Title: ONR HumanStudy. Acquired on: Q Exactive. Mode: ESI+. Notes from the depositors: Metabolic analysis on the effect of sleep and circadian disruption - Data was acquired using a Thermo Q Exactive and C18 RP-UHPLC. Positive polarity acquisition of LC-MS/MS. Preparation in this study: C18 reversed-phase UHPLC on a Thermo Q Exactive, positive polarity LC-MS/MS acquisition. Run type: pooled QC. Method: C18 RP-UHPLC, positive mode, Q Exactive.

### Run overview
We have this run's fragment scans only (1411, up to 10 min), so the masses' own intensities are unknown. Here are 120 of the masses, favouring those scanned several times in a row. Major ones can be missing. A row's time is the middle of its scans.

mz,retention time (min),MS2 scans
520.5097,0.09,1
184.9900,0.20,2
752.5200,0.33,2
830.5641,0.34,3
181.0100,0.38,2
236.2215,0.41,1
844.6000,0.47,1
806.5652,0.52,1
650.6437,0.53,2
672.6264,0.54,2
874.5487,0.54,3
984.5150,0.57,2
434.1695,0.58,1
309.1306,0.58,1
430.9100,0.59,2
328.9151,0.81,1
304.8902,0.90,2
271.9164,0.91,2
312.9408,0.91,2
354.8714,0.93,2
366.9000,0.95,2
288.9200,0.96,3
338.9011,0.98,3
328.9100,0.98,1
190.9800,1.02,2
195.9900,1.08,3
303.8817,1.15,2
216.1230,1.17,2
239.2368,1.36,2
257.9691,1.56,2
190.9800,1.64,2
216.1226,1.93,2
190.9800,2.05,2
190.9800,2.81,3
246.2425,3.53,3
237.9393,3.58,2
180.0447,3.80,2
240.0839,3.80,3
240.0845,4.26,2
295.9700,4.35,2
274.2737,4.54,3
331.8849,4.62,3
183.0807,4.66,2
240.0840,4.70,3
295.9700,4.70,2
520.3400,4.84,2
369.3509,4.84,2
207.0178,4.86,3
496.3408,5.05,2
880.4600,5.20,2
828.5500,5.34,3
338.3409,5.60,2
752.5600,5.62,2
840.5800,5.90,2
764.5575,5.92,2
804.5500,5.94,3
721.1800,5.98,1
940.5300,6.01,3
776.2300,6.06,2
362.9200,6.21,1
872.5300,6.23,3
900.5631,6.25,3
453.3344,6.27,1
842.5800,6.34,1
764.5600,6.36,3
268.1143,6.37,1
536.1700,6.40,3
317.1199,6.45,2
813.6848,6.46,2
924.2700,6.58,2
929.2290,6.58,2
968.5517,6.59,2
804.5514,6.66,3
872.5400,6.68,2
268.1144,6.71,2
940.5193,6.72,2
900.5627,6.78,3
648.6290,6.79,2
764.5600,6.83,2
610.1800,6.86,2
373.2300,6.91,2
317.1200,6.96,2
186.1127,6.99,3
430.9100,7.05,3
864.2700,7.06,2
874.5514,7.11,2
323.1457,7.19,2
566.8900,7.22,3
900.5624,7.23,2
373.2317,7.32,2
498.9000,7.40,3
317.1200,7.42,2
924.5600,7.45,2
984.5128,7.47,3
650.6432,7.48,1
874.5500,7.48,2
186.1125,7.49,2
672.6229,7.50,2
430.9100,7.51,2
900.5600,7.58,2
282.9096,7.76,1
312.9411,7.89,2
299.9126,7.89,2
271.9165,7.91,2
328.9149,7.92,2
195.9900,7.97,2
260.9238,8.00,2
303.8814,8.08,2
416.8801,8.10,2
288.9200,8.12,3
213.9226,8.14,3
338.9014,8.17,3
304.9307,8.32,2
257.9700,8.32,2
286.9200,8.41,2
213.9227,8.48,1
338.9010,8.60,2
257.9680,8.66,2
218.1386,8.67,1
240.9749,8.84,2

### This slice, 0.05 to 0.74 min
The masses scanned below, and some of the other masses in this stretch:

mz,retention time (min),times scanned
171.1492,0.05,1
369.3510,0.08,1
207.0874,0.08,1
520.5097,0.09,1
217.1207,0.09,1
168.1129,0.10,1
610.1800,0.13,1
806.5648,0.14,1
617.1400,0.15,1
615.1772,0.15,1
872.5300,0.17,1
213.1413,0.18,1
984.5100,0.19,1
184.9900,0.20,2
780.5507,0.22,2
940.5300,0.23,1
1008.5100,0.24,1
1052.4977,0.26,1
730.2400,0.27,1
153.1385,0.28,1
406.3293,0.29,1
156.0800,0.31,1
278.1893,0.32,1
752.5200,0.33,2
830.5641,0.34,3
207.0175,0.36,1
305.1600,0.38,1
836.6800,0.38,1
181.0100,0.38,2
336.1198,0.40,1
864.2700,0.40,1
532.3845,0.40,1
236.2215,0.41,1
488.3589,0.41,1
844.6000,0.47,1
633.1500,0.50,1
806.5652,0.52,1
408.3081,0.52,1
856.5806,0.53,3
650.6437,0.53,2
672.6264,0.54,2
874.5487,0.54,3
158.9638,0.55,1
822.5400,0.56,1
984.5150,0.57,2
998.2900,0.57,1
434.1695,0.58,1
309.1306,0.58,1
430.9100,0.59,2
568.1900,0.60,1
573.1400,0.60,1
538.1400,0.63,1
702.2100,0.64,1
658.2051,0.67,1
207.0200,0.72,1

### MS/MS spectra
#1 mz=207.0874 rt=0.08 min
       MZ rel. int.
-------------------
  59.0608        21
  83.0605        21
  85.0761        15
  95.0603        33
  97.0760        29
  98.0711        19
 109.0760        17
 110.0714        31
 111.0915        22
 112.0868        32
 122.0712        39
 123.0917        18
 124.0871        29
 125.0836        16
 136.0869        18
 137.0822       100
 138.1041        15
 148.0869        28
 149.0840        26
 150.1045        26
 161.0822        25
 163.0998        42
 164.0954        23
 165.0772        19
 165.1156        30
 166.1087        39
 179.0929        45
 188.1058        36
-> Tentative composition C9H11N4O2+. Confidence 0.56.
Peak formulas, by exact mass: m/z 179.0929 C8H11N4O+ loss of CO; m/z 165.0772 C7H9N4O+ loss of C2H2O; m/z 163.0998 C8H11N4+ loss of CO2; m/z 161.0822 C8H9N4+ loss of CH2O2; m/z 148.0869 C8H10N3+ loss of CHNO2; m/z 137.0822 C6H9N4+ loss of C3H2O2; m/z 136.0869 C7H10N3+ loss of C2HNO2; m/z 124.0871 C6H10N3+ loss of C3HNO2; m/z 123.0917 C7H11N2+ loss of C2N2O2; m/z 122.0712 C6H8N3+ loss of C3H3NO2; m/z 111.0915 C6H11N2+ loss of C3N2O2; m/z 110.0714 C5H8N3+ loss of C4H3NO2; m/z 109.0760 C6H9N2+ loss of C3H2N2O2; m/z 98.0711 C4H8N3+; m/z 97.0760 C5H9N2+; m/z 95.0603 C5H7N2+; m/z 83.0605 C4H7N2+; m/z 59.0608 C2H7N2+

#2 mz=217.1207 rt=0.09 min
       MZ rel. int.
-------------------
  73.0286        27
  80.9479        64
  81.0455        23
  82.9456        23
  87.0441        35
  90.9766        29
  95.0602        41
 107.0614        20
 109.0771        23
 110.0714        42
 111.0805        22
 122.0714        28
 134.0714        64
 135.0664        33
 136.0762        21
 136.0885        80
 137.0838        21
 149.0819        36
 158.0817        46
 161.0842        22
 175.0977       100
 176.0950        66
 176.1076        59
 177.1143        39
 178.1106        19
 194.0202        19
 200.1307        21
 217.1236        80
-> No confident formula. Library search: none.

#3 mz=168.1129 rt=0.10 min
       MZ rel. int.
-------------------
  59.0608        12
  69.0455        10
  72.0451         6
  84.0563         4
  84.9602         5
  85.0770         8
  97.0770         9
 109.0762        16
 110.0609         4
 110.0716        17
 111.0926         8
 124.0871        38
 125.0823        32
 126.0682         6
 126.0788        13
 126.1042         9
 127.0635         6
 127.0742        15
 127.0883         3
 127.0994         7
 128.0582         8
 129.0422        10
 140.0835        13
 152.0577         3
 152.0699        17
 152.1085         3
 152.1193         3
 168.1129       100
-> Tentative composition C8H14N3O+. Confidence 0.59.
Peak formulas, by exact mass: m/z 168.1129 C8H14N3O+ precursor; m/z 140.0835 C6H10N3O+ loss of C2H4; m/z 127.0883 C6H11N2O+ loss of C2H3N; m/z 124.0871 C6H10N3+ loss of C2H4O; m/z 111.0926 C6H11N2+ loss of C2H3NO; m/z 110.0716 C5H8N3+ loss of C3H6O; m/z 110.0609 C6H8NO+ loss of C2H6N2; m/z 109.0762 C6H9N2+ loss of C2H5NO; m/z 97.0770 C5H9N2+ loss of C3H5NO; m/z 85.0770 C4H9N2+ loss of C4H5NO; m/z 84.0563 C3H6N3+ loss of C5H8O; m/z 72.0451 C3H6NO+ loss of C5H8N2; m/z 69.0455 C3H5N2+ loss of C5H9NO; m/z 59.0608 C2H7N2+
Chance of each structure for C8H13N3O [M+H]+: CC(=O)N(C)CCc1c[nH]cn1 (in silico) 0.12; other 0.88

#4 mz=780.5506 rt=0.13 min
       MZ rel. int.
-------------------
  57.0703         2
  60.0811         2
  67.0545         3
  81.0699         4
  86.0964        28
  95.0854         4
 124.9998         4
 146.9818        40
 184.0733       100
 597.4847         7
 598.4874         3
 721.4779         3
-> Probably PC 36:5, C44H78NO8P, as [M+H]+. Confidence 0.82.
Peak formulas, by exact mass: m/z 184.0733 C5H15NO4P+; m/z 124.9998 C2H6O4P+; m/z 86.0964 C5H12N+

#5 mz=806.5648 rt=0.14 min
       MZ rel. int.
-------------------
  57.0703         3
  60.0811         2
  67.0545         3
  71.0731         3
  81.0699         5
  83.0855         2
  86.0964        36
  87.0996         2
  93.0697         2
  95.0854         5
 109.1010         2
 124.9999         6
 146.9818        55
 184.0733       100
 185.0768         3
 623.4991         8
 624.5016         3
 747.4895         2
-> Tentatively the lipid PC 38:6 (C46H80NO8P, [M+H]+). This ion alone may not settle the call. Confidence 0.60.
Peak formulas, by exact mass: m/z 184.0733 C5H15NO4P+; m/z 124.9999 C2H6O4P+; m/z 95.0854 C7H11+; m/z 86.0964 C5H12N+; m/z 81.0699 C6H9+

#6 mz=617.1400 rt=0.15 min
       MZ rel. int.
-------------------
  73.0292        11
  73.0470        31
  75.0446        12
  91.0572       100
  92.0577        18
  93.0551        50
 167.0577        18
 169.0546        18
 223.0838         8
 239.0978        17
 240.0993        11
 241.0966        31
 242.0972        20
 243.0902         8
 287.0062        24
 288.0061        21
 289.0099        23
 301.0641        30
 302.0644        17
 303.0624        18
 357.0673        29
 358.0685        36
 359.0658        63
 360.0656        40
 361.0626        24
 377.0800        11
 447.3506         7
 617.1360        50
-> No confident formula. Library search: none.

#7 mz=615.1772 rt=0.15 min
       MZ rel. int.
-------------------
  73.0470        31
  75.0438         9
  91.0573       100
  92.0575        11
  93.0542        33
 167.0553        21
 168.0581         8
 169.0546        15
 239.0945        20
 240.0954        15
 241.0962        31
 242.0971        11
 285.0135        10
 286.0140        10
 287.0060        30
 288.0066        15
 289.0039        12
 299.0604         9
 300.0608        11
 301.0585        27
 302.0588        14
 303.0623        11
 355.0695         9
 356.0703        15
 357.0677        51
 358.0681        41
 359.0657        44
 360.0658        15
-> No confident formula. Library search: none.

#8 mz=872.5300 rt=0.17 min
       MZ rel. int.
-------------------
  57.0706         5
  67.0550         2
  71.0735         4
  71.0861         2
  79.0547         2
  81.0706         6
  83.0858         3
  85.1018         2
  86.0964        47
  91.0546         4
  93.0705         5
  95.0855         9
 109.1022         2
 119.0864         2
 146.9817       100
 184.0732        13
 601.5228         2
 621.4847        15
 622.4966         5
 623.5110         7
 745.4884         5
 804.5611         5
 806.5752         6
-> No confident formula. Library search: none.

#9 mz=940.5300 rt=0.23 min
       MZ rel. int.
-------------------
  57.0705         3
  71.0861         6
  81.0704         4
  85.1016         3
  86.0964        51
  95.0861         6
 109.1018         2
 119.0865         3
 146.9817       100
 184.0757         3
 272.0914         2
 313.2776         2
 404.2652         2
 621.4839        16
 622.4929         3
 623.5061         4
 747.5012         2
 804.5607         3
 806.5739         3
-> No confident formula. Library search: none.

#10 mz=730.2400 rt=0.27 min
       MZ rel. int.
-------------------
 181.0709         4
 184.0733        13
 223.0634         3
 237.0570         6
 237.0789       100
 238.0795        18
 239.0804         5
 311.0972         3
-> Formula candidates: C28H44NO21+, score 0.23. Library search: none.

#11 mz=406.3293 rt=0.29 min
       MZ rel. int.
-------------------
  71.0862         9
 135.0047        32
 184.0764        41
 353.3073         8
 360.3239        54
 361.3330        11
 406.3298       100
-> Neutral losses: CH2O2 to 360.3239. No confident formula. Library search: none.

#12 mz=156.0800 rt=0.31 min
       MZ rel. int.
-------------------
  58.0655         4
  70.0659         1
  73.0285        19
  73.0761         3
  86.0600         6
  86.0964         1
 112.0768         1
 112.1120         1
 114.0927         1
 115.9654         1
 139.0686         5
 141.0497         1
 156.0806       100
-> Formula candidates: C4H15NO3P+, score 0.09. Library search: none.

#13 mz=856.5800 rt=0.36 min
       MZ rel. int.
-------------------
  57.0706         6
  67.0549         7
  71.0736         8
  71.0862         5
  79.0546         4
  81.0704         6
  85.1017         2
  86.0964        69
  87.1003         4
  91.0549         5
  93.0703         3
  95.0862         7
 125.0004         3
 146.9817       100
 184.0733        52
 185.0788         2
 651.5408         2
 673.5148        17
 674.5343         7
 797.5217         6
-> Tentative composition C48H84NNaO8P+. Confidence 0.59.
Peak formulas, by exact mass: m/z 146.9817 C2H5NaO4P+; m/z 95.0862 C7H11+; m/z 91.0549 C7H7+; m/z 86.0964 C5H12N+; m/z 81.0704 C6H9+; m/z 79.0546 C6H7+; m/z 71.0862 C5H11+; m/z 67.0549 C5H7+; m/z 57.0706 C4H9+

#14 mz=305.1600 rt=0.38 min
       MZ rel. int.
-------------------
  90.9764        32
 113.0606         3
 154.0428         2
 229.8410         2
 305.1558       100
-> Tentative composition C12H26NaO7+. This ion alone may not settle the call.

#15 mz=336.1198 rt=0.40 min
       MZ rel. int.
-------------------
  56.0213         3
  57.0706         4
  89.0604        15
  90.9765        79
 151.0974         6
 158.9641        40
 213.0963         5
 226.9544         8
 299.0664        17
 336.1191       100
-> The ion is C18H19NNaO4+. This ion alone may not settle the call. Much of the strong signal is not assigned to this ion.

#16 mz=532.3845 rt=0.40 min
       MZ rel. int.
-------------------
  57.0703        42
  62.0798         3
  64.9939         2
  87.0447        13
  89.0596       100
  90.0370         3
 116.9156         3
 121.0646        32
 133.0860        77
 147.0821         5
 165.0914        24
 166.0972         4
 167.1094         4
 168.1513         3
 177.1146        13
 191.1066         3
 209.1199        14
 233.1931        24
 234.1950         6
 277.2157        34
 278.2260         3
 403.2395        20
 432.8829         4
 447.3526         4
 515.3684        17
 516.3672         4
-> [M+NH4]+ of C28H50O8; a weak lead is CC(C)(C)CC(C)(C)c1ccc(OCCOCCOCCOCCOCCOCCOCCO)cc1 or something close to it. Confidence 0.53.
Peak formulas, by exact mass: m/z 277.2157 C18H29O2+; m/z 165.0914 C10H13O2+; m/z 147.0821 C10H11O+; m/z 121.0646 C8H9O+; m/z 87.0447 C4H7O2+; m/z 57.0703 C4H9+
Chance of each structure for C28H50O8 [M+NH4]+: CC(C)(C)CC(C)(C)c1ccc(OCCOCCOCCOCCOCCOCCOCCO)cc1 0.45; other 0.55

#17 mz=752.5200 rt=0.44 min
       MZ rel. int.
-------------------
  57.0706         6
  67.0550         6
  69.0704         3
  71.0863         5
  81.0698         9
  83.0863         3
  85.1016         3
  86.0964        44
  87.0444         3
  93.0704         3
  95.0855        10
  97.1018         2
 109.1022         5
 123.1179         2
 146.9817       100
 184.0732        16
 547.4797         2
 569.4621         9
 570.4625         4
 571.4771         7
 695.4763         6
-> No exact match. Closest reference: PC 34:1 ([M+Na]+ 782.5670), shifted by -30.0470 (-C2H6). 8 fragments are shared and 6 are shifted. Ion C40H76NNaO8P+, neutral C40H76NO8P. Treat the relationship as a lead only.
Peak formulas, by exact mass: m/z 146.9817 C2H5NaO4P+; m/z 123.1179 C9H15+; m/z 109.1022 C8H13+; m/z 97.1018 C7H13+; m/z 95.0855 C7H11+; m/z 93.0704 C7H9+; m/z 86.0964 C5H12N+; m/z 83.0863 C6H11+; m/z 81.0698 C6H9+; m/z 71.0863 C5H11+; m/z 67.0550 C5H7+

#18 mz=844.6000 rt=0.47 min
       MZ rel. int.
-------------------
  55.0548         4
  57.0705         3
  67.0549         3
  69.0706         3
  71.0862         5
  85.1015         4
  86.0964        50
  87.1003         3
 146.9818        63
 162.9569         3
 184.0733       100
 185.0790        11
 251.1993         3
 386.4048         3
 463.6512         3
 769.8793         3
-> No confident formula. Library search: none.

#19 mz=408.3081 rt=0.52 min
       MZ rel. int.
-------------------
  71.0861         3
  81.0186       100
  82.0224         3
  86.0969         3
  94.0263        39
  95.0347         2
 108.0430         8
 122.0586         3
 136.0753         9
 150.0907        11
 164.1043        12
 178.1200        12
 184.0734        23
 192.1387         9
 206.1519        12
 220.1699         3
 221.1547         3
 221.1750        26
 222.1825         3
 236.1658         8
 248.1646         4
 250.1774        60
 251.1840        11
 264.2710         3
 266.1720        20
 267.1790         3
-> Formula candidates: C24H42NO4+, score 0.55. Under C24H42NO4+: assigned ions: 266.1720 C15H24NO3+, 250.1774 C15H24NO2+, 236.1658 C14H22NO2+, 221.1750 C11H25O4+, 192.1387 C12H18NO+, 150.0907 C9H12NO+. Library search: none.

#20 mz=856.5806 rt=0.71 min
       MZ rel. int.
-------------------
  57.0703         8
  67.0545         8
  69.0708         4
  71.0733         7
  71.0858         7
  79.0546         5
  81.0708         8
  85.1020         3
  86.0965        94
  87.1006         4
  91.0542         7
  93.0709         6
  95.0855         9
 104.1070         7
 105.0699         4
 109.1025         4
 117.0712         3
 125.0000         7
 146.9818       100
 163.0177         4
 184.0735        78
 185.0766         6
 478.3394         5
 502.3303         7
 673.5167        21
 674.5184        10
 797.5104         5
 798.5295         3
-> Tentative composition C48H84NNaO8P+. Confidence 0.59. Likely class: Glycerophospholipids.
Peak formulas, by exact mass: m/z 797.5104 C45H75NaO8P+ loss of C3H9N; m/z 146.9818 C2H5NaO4P+; m/z 109.1025 C8H13+; m/z 105.0699 C8H9+; m/z 104.1070 C5H14NO+; m/z 95.0855 C7H11+; m/z 93.0709 C7H9+; m/z 91.0542 C7H7+; m/z 86.0965 C5H12N+; m/z 81.0708 C6H9+; m/z 79.0546 C6H7+; m/z 71.0858 C5H11+; m/z 69.0708 C5H9+; m/z 67.0545 C5H7+; m/z 57.0703 C4H9+

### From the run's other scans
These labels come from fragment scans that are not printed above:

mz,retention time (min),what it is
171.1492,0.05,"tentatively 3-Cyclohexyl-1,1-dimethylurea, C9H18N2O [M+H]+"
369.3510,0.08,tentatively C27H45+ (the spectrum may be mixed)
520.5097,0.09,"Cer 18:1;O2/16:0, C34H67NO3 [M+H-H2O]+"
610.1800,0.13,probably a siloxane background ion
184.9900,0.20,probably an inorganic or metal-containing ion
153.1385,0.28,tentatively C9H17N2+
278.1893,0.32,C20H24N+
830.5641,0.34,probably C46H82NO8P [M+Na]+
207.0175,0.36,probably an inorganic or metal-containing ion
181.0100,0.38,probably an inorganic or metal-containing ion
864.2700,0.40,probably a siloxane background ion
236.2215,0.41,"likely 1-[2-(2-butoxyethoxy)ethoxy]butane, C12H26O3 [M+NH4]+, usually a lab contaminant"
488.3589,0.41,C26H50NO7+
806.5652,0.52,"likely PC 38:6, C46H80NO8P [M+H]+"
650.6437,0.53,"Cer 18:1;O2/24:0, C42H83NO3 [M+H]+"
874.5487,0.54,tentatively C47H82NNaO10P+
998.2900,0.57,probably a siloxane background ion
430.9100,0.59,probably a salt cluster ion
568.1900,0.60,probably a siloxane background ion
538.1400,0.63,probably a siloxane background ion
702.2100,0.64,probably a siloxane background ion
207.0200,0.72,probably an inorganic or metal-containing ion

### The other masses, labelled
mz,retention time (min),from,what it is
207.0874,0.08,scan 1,tentatively C9H11N4O2+
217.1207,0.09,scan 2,no label
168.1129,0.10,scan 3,tentatively C8H14N3O+
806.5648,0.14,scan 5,"tentatively PC 38:6, C46H80NO8P [M+H]+"
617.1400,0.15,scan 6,no label
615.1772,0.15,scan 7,no label
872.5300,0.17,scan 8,no label
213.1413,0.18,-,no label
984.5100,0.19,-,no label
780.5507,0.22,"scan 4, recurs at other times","likely PC 36:5, C44H78NO8P [M+H]+ (perhaps background, or a peak's tail)"
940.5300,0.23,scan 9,no label
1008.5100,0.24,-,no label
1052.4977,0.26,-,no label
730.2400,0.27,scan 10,no label
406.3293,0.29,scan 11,no label
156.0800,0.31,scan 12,no label
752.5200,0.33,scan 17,probably C40H76NO8P [M+Na]+
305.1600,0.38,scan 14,tentatively C12H26NaO7+
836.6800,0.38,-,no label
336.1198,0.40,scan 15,probably C18H19NNaO4+ (the spectrum may be mixed)
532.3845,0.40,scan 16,"tentatively CC(C)(C)CC(C)(C)c1ccc(OCCOCCOCCOCCOCCOCCOCCO)cc1 or an isomer, C28H50O8 [M+NH4]+, usually a lab contaminant"
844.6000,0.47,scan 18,no label
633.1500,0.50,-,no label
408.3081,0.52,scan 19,no label
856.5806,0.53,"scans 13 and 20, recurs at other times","tentatively C48H84NNaO8P+ (perhaps background, or a peak's tail)"
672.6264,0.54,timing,probably [M+Na]+ of the molecule that gives 650.6437 (Cer 18:1;O2/24:0)
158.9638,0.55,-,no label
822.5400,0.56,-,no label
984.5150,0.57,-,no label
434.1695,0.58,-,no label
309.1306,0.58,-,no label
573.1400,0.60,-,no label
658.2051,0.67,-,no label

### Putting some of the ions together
- At 0.53 min, 2 masses probably come from one molecule, Cer 18:1;O2/24:0 (C42H83NO3): 650.6437 [M+H]+ and 672.6264 [M+Na]+.